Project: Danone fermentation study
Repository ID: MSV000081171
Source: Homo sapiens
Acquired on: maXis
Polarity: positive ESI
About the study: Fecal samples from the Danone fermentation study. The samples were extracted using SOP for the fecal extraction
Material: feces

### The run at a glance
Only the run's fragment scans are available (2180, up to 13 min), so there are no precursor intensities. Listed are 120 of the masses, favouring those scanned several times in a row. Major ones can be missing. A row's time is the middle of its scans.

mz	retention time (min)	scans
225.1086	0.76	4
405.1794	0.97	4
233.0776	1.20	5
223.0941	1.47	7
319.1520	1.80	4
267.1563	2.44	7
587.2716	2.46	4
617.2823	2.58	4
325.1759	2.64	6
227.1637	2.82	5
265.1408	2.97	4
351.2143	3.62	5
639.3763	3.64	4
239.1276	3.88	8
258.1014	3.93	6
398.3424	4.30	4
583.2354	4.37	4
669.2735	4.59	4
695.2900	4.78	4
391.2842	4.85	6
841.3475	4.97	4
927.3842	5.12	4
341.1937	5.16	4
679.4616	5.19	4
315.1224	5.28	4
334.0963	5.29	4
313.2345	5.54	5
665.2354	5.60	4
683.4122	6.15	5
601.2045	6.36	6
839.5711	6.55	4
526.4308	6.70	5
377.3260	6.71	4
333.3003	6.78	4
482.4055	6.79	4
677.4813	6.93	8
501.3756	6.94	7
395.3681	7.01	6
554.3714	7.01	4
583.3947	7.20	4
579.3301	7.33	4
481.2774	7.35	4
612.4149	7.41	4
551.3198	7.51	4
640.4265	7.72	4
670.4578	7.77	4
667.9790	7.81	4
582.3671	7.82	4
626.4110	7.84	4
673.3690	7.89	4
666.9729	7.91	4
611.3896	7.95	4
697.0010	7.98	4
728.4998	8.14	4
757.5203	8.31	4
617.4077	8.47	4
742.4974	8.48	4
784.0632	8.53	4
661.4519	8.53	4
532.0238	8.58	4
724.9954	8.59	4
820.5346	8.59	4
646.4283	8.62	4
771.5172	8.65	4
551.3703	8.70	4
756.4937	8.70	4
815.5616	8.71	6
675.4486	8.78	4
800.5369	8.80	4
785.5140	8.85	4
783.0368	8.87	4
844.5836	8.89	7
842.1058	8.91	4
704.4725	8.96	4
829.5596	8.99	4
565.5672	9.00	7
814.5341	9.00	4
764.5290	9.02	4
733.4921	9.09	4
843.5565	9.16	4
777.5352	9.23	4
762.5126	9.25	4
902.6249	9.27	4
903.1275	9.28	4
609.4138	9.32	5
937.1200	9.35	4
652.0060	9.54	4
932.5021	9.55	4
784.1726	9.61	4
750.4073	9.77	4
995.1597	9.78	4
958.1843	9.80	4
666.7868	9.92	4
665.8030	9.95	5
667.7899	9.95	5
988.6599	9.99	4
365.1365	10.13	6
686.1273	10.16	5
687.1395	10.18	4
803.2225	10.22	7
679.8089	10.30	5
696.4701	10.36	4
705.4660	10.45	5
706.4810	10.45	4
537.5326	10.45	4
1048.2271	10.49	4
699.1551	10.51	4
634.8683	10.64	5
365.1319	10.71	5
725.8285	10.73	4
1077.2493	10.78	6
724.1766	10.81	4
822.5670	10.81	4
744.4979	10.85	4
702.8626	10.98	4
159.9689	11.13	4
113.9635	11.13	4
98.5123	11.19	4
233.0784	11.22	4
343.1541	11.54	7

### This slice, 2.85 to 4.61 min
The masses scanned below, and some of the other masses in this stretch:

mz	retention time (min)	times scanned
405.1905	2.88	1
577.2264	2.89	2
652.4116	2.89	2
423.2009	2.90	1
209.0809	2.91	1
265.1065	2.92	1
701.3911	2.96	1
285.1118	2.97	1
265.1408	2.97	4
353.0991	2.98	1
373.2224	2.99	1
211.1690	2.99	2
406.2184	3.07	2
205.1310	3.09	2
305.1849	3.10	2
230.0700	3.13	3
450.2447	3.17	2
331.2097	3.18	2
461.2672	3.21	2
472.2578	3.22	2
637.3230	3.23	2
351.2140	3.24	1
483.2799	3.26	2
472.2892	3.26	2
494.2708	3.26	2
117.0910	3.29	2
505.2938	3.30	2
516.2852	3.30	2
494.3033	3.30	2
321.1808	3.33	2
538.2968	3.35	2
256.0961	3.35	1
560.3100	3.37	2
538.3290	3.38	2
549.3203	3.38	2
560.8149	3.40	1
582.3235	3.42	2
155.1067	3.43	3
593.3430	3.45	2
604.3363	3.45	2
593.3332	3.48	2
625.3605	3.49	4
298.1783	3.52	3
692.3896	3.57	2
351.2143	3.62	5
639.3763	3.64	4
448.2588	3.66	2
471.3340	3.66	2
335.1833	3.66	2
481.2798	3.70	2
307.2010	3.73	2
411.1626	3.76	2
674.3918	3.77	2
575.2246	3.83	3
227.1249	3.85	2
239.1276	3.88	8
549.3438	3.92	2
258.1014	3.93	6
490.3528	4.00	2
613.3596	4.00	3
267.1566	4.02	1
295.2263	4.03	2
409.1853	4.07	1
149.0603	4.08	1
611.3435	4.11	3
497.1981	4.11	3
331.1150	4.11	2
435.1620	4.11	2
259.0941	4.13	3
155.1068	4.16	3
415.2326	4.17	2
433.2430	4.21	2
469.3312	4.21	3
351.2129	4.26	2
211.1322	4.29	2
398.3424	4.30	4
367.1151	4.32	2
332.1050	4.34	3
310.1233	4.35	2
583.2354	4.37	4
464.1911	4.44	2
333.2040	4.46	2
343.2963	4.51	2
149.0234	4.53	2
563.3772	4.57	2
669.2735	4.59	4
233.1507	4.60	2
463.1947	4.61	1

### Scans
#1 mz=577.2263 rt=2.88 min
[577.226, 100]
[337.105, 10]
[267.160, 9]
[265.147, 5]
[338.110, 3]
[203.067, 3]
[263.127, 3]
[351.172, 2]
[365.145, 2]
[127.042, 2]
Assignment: Ion formula probably C27H38NaO12+. A better scan would help confirm this. Confidence 0.82.
Fragment ions:
m/z 577.226 C27H38NaO12+ precursor
m/z 365.145 C15H25O10+
m/z 337.105 C18H18NaO5+
m/z 267.160 C15H23O4+
m/z 263.127 C15H19O4+
m/z 203.067 C10H12NaO3+

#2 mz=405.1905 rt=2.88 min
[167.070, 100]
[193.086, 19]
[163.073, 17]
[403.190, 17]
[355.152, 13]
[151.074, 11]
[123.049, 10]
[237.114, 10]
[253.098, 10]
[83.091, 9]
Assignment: Ion formula probably C22H29O7+. Confidence 0.83.
Ranked candidates for C22H30O8 [M+H-H2O]+:
14% 5,5'-Dimethoxysecoisolariciresinol, COc1cc(CC(CO)C(CO)Cc2cc(OC)c(O)c(OC)c2)cc(OC)c1O
86% not listed
Fragment ions:
m/z 355.152 C21H23O5+
m/z 193.086 C11H13O3+
m/z 167.070 C9H11O3+

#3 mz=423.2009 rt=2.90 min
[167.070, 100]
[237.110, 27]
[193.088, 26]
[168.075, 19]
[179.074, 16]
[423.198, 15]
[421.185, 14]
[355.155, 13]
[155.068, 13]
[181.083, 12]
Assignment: Ion formula C22H31O8+; adduct and structure open. A better scan would help confirm this.

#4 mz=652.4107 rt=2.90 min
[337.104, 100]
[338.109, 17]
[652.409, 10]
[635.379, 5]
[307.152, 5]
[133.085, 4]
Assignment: Ion formula probably C28H62NO15+. A better scan would help confirm this.

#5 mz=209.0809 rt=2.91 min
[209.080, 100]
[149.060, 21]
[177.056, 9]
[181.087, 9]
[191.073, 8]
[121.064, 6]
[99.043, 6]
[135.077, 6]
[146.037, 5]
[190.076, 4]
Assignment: Ion formula C11H13O4+; adduct and structure open.

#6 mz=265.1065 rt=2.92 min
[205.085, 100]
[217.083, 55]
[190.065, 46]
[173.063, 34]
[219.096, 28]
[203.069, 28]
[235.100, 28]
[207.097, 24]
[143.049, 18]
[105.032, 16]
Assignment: Ion formula probably C14H17O5+.

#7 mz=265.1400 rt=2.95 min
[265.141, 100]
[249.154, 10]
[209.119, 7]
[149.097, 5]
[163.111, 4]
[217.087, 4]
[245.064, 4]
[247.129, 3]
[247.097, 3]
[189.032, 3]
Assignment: Ion formula probably C13H22NaO4+. A better scan would help confirm this.

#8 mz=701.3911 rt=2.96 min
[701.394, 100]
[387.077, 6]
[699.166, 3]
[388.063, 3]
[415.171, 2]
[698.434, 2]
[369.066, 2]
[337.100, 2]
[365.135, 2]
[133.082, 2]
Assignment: Ion formula probably C30H62NaO16+. Another ion of the same compound would help confirm this.

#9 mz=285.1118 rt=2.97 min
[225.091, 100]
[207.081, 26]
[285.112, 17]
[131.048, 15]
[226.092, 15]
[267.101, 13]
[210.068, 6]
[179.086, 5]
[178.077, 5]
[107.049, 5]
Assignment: Ion formula C17H17O4+; adduct and structure open. Confidence 1.00.
Fragment ions:
m/z 285.112 C17H17O4+ precursor
m/z 267.101 C17H15O3+ loss of H2O
m/z 225.091 C15H13O2+ loss of C2H4O2
m/z 207.081 C15H11O+ loss of C2H6O3
m/z 131.048 C9H7O+ loss of C8H10O3
m/z 107.049 C7H7O+ loss of C10H10O3

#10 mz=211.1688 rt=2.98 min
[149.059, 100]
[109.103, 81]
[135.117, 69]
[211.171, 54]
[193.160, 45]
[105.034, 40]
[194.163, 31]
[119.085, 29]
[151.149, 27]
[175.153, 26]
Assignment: Mass differences fit C2H4O2 to 151.149. Low-mass fragments fit 151.149 C11H19+, 135.117 C10H15+.

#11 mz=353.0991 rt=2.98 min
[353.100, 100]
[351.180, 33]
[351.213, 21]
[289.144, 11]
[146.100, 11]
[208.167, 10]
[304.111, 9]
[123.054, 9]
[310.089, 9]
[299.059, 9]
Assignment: Ion formula probably C18H18NaO6+.

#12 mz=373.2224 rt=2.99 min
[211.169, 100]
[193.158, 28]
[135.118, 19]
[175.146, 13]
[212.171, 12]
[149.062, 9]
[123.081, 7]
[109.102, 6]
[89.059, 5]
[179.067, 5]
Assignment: Ion C19H33O7+, likely [M+H]+ of C19H32O7; structure open. A better scan would help confirm this. Confidence 0.72.
Fragment ions:
m/z 211.169 C13H23O2+ loss of C6H10O5
m/z 193.158 C13H21O+ loss of C6H12O6
m/z 109.102 C8H13+
m/z 89.059 C4H9O2+

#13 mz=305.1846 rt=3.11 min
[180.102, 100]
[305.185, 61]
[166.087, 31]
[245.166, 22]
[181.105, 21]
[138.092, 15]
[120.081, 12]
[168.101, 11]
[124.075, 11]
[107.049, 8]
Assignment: Ion formula C17H25N2O3+; adduct and structure open. Confidence 0.98.
Fragment ions:
m/z 305.185 C17H25N2O3+ precursor
m/z 245.166 C15H21N2O+ loss of C2H4O2
m/z 180.102 C10H14NO2+ loss of C7H11NO
m/z 168.101 C9H14NO2+ loss of C8H11NO
m/z 166.087 C9H12NO2+ loss of C8H13NO
m/z 138.092 C8H12NO+ loss of C9H13NO2
m/z 124.075 C7H10NO+ loss of C10H15NO2
m/z 120.081 C8H10N+ loss of C9H15NO3
m/z 107.049 C7H7O+ loss of C10H18N2O2

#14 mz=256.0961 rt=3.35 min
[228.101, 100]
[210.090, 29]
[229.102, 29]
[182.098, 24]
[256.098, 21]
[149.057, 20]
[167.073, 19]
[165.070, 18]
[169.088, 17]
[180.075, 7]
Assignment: Ion formula C15H14NO3+; adduct and structure open. Confidence 0.93.
Fragment ions:
m/z 256.098 C15H14NO3+ precursor
m/z 228.101 C14H14NO2+ loss of CO
m/z 210.090 C14H12NO+ loss of CH2O2
m/z 169.088 C12H11N+•
m/z 167.073 C12H9N+•
m/z 165.070 C13H9+ loss of C2H5NO3

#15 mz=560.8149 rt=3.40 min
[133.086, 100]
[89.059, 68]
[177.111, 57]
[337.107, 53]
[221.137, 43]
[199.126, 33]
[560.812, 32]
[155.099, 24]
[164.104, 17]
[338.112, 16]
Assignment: Low-mass fragments fit 133.086 C6H13O3+, 89.059 C4H9O2+. Commonly read as 133.086 (polyethylene glycol unit), 89.059 (polyethylene glycol unit), though other structures fit.

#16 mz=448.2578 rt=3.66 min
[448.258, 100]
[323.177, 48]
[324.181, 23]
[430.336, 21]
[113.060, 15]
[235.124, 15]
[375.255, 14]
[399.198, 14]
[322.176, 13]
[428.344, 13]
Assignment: Low-mass fragments fit 113.060 C6H9O2+.

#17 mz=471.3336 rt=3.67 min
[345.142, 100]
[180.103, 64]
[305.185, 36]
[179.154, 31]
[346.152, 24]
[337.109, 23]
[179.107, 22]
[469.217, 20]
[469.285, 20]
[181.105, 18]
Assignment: Ion formula probably C27H43N4O3+. A better scan would help confirm this.

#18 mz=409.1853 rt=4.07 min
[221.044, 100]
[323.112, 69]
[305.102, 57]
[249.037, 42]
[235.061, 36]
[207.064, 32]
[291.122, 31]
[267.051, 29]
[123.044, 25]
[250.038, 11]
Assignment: Ion C21H29O8+, likely [M+H]+ of C21H28O8; structure open. Confidence 0.87.
Fragment ions:
m/z 323.112 C16H19O7+ loss of C5H10O
m/z 305.102 C16H17O6+ loss of C5H12O2
m/z 291.122 C16H19O5+ loss of C5H10O3
m/z 267.051 C12H11O7+ loss of C9H18O
m/z 221.044 C11H9O5+ loss of C10H20O3
m/z 207.064 C11H11O4+
m/z 123.044 C7H7O2+

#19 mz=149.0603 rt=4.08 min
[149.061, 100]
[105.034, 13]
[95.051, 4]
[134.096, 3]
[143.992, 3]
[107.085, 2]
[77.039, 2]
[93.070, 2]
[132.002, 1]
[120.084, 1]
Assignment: Ion C9H9O2+, likely [M+H]+ of C9H8O2; structure open. Confidence 0.95.
Ranked candidates for C9H8O2 [M+H]+:
26% Vinyl benzoate, C=COC(=O)c1ccccc1
6% Cinnamic acid, O=C(O)C=Cc1ccccc1
68% not listed
Fragment ions:
m/z 149.061 C9H9O2+ precursor
m/z 105.034 C7H5O+ loss of C2H4O
m/z 93.070 C7H9+ loss of C2O2
m/z 77.039 C6H5+ loss of C3H4O2

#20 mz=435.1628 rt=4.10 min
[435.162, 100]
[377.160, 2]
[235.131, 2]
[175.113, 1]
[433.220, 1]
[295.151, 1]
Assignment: Ion formula probably C20H28NaO9+. A better scan would help confirm this. Confidence 0.79.
Fragment ions:
m/z 435.162 C20H28NaO9+ precursor
m/z 377.160 C20H25O7+
m/z 295.151 C14H24NaO5+ loss of C6H4O4
m/z 235.131 C12H20NaO3+

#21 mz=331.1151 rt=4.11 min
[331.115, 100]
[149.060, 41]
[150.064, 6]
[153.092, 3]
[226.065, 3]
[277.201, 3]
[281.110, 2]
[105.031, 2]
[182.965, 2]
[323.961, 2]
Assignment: Ion formula probably C16H20NaO6+. Confidence 0.83.
Fragment ions:
m/z 331.115 C16H20NaO6+ precursor
m/z 149.060 C9H9O2+ loss of C7H11NaO4
m/z 105.031 C5H6NaO+

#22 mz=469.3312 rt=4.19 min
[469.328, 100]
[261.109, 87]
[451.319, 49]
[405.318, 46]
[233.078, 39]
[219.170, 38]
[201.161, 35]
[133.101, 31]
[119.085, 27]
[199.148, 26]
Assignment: Ion formula C30H45O4+; adduct and structure open.

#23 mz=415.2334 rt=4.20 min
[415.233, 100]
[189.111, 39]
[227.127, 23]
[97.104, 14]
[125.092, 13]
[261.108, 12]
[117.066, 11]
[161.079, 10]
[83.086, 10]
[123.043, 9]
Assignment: Ion formula C21H35O8+; adduct and structure open. A better scan would help confirm this.

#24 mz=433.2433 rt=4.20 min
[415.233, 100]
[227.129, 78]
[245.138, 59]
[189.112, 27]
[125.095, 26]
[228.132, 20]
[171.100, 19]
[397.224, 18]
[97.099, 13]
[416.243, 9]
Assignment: Ion formula probably C21H37O9+.
Fragment ions:
m/z 415.233 C21H35O8+ loss of H2O
m/z 245.138 C12H21O5+ loss of C9H16O4
m/z 189.112 C9H17O4+
m/z 171.100 C9H15O3+
m/z 125.095 C8H13O+

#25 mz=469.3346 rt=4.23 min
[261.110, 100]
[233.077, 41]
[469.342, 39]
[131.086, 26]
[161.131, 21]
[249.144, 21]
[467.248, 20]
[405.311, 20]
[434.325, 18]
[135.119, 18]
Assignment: Low-mass fragments fit 161.131 C12H17+, 131.086 C10H11+.

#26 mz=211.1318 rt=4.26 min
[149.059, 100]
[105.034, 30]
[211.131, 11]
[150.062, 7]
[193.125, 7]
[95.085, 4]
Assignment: Ion C12H19O3+, likely [M+H]+ of C12H18O3; structure open. A better scan would help confirm this. Confidence 0.90.
Fragment ions:
m/z 211.131 C12H19O3+ precursor
m/z 149.059 C9H9O2+
m/z 95.085 C7H11+ loss of C5H8O3

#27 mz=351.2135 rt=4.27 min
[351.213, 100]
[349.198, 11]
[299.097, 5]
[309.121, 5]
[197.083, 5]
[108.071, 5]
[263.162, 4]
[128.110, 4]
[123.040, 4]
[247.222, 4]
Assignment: Ion formula probably C18H32NaO5+. Another ion of the same compound would help confirm this.

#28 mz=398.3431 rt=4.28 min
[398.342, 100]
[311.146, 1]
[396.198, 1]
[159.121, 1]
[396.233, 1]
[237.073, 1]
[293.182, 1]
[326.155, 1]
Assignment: Ion formula probably C27H44NO+.

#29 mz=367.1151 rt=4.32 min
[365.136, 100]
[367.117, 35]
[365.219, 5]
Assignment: Ion formula probably C19H20NaO6+. A better scan would help confirm this. Some main peaks are unassigned, so the spectrum may be mixed.

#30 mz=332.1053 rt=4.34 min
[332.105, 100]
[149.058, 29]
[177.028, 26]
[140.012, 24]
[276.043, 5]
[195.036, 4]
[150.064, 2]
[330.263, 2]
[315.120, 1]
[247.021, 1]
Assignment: Ion formula probably C18H19ClNO3+. A better scan would help confirm this.

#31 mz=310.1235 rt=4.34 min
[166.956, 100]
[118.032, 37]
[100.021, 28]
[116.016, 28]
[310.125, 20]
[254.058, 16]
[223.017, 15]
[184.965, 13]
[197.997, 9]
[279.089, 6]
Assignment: Ion C12H25NO4PS+, likely [M+H]+ of C12H24NO4PS; structure open. Confidence 0.81.
Fragment ions:
m/z 310.125 C12H25NO4PS+ precursor
m/z 223.017 C7H12O4PS+ loss of C5H13N
m/z 166.956 C3H4O4PS+ loss of C9H21N
m/z 118.032 C4H8NOS+ loss of C8H17O3P
m/z 116.016 C4H6NOS+ loss of C8H19O3P
m/z 100.021 C4H6NS+

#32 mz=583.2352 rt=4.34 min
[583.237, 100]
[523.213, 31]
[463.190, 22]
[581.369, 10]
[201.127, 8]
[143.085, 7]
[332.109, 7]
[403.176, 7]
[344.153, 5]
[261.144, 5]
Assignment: Ion formula probably C26H40NaO13+. A better scan would help confirm this.

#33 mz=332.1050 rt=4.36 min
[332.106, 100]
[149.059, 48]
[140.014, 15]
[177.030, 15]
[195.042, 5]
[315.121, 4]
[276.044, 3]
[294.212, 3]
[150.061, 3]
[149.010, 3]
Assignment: Comes out with scan 31, and together they fit one molecule, C12H24NO4PS, as [M+H]+ there and [M+Na]+ here. Going by this scan only: Ion formula probably C18H19ClNO3+. A better scan would help confirm this. Confidence 0.77.
Fragment ions:
m/z 332.106 C18H19ClNO3+ precursor
m/z 149.059 C9H9O2+ loss of C9H10ClNO

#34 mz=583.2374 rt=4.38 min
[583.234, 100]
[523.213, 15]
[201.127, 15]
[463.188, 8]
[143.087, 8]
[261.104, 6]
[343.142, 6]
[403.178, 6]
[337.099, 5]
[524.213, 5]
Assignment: Ion formula C26H40NaO13+; adduct and structure open. A better scan would help confirm this.

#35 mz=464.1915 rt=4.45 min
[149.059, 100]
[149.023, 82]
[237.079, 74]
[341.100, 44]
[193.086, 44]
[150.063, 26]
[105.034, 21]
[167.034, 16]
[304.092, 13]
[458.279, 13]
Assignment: Ion formula probably C23H30NO9+. Confidence 0.59.
Fragment ions:
m/z 304.092 C16H16O6+•
m/z 237.079 C15H11NO2+•
m/z 193.086 C11H13O3+
m/z 167.034 C8H7O4+
m/z 149.059 C9H9O2+
m/z 149.023 C8H5O3+
m/z 105.034 C7H5O+

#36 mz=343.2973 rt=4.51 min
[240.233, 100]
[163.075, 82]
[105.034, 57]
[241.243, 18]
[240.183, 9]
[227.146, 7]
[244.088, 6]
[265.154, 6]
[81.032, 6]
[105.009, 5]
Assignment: Ion formula probably C19H39N2O3+. A better scan would help confirm this. Confidence 0.87.
Fragment ions:
m/z 163.075 C10H11O2+
m/z 105.034 C7H5O+

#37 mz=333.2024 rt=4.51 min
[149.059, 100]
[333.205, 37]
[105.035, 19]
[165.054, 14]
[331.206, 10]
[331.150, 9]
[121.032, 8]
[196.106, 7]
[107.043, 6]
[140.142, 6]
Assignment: Ion formula probably C18H30NaO4+. Another ion of the same compound would help confirm this. Confidence 0.56.
Fragment ions:
m/z 333.205 C18H30NaO4+ precursor
m/z 165.054 C9H9O3+
m/z 149.059 C9H9O2+

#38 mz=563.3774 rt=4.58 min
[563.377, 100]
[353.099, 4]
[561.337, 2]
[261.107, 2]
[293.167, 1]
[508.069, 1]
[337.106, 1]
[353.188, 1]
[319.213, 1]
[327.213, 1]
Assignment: Ion formula probably C27H56NaO10+. Another ion of the same compound would help confirm this.

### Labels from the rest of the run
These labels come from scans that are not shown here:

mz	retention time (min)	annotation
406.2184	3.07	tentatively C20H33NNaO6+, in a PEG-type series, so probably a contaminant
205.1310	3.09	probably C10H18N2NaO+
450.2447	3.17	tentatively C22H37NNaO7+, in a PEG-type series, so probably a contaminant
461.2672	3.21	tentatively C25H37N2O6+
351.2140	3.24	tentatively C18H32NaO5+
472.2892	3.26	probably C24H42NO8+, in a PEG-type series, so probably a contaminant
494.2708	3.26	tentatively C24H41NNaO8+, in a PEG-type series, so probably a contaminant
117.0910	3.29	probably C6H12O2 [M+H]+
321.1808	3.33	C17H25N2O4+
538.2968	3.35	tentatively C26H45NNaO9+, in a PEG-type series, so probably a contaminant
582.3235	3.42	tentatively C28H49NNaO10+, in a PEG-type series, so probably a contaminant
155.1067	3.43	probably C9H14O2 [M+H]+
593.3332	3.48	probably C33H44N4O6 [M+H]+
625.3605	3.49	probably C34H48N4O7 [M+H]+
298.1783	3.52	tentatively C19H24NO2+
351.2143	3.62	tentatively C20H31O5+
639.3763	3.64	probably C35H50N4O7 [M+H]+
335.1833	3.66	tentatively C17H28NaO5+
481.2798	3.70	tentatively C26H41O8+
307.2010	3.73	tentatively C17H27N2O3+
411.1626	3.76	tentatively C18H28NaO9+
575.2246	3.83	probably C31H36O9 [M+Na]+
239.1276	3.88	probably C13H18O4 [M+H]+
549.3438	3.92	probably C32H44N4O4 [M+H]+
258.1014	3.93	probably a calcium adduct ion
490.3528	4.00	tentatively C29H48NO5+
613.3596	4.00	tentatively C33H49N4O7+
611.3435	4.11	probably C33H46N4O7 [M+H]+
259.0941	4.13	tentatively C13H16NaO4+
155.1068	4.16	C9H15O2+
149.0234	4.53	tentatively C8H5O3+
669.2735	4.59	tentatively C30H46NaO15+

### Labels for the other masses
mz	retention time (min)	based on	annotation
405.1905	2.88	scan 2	tentatively C22H29O7+
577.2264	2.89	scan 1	tentatively C27H38NaO12+
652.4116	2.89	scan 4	tentatively C28H62NO15+
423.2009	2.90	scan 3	probably C22H31O8+
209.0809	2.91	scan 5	probably C11H13O4+
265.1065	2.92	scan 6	tentatively C14H17O5+
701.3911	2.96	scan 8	tentatively C30H62NaO16+
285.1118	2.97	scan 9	C17H17O4+
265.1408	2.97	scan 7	tentatively C13H22NaO4+
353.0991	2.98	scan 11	tentatively C18H18NaO6+
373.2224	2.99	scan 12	probably C19H32O7 [M+H]+
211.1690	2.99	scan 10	no label
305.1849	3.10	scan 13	C17H25N2O3+
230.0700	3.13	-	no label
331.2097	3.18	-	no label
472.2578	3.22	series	likely a PEG-type polymer or detergent, in a series with steps of C2H4O
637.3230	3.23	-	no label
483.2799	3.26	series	likely a PEG-type polymer or detergent, in a series with steps of C2H4O
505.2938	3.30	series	likely a PEG-type polymer or detergent, in a series with steps of C2H4O
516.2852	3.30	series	likely a PEG-type polymer or detergent, in a series with steps of C2H4O
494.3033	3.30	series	likely a PEG-type polymer or detergent, in a series with steps of C2H4O
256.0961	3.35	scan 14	C15H14NO3+
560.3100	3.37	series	likely a PEG-type polymer or detergent, in a series with steps of C2H4O
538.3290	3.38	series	likely a PEG-type polymer or detergent, in a series with steps of C2H4O
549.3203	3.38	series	likely a PEG-type polymer or detergent, in a series with steps of C2H4O
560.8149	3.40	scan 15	no label
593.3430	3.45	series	likely a PEG-type polymer or detergent, in a series with steps of C2H4O
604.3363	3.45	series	likely a PEG-type polymer or detergent, in a series with steps of C2H4O
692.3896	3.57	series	likely a PEG-type polymer or detergent, in a series with steps of C2H4O
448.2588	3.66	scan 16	no label
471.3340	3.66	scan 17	tentatively C27H43N4O3+
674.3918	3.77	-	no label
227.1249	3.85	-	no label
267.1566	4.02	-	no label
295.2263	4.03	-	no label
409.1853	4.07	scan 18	probably C21H28O8 [M+H]+
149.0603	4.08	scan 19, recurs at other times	probably C9H8O2 [M+H]+ (perhaps background, or a peak's tail)
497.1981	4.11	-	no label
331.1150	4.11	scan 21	tentatively C16H20NaO6+
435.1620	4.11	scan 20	tentatively C20H28NaO9+
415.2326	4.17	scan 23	probably C21H35O8+
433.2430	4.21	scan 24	tentatively C21H37O9+
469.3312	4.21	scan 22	probably C30H45O4+
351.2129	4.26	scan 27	tentatively C18H32NaO5+
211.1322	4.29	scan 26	probably C12H18O3 [M+H]+
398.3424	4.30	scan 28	tentatively C27H44NO+
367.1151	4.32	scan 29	tentatively C19H20NaO6+ (the spectrum may be mixed)
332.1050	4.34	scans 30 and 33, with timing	tentatively C18H19ClNO3+, though it may just be [M+Na]+ of the molecule that gives 310.1233 (C12H24NO4PS)
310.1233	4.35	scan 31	probably C12H24NO4PS [M+H]+
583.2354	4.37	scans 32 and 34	tentatively C26H40NaO13+
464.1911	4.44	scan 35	tentatively C23H30NO9+
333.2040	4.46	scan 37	tentatively C18H30NaO4+
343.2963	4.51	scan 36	tentatively C19H39N2O3+
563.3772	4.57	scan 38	tentatively C27H56NaO10+
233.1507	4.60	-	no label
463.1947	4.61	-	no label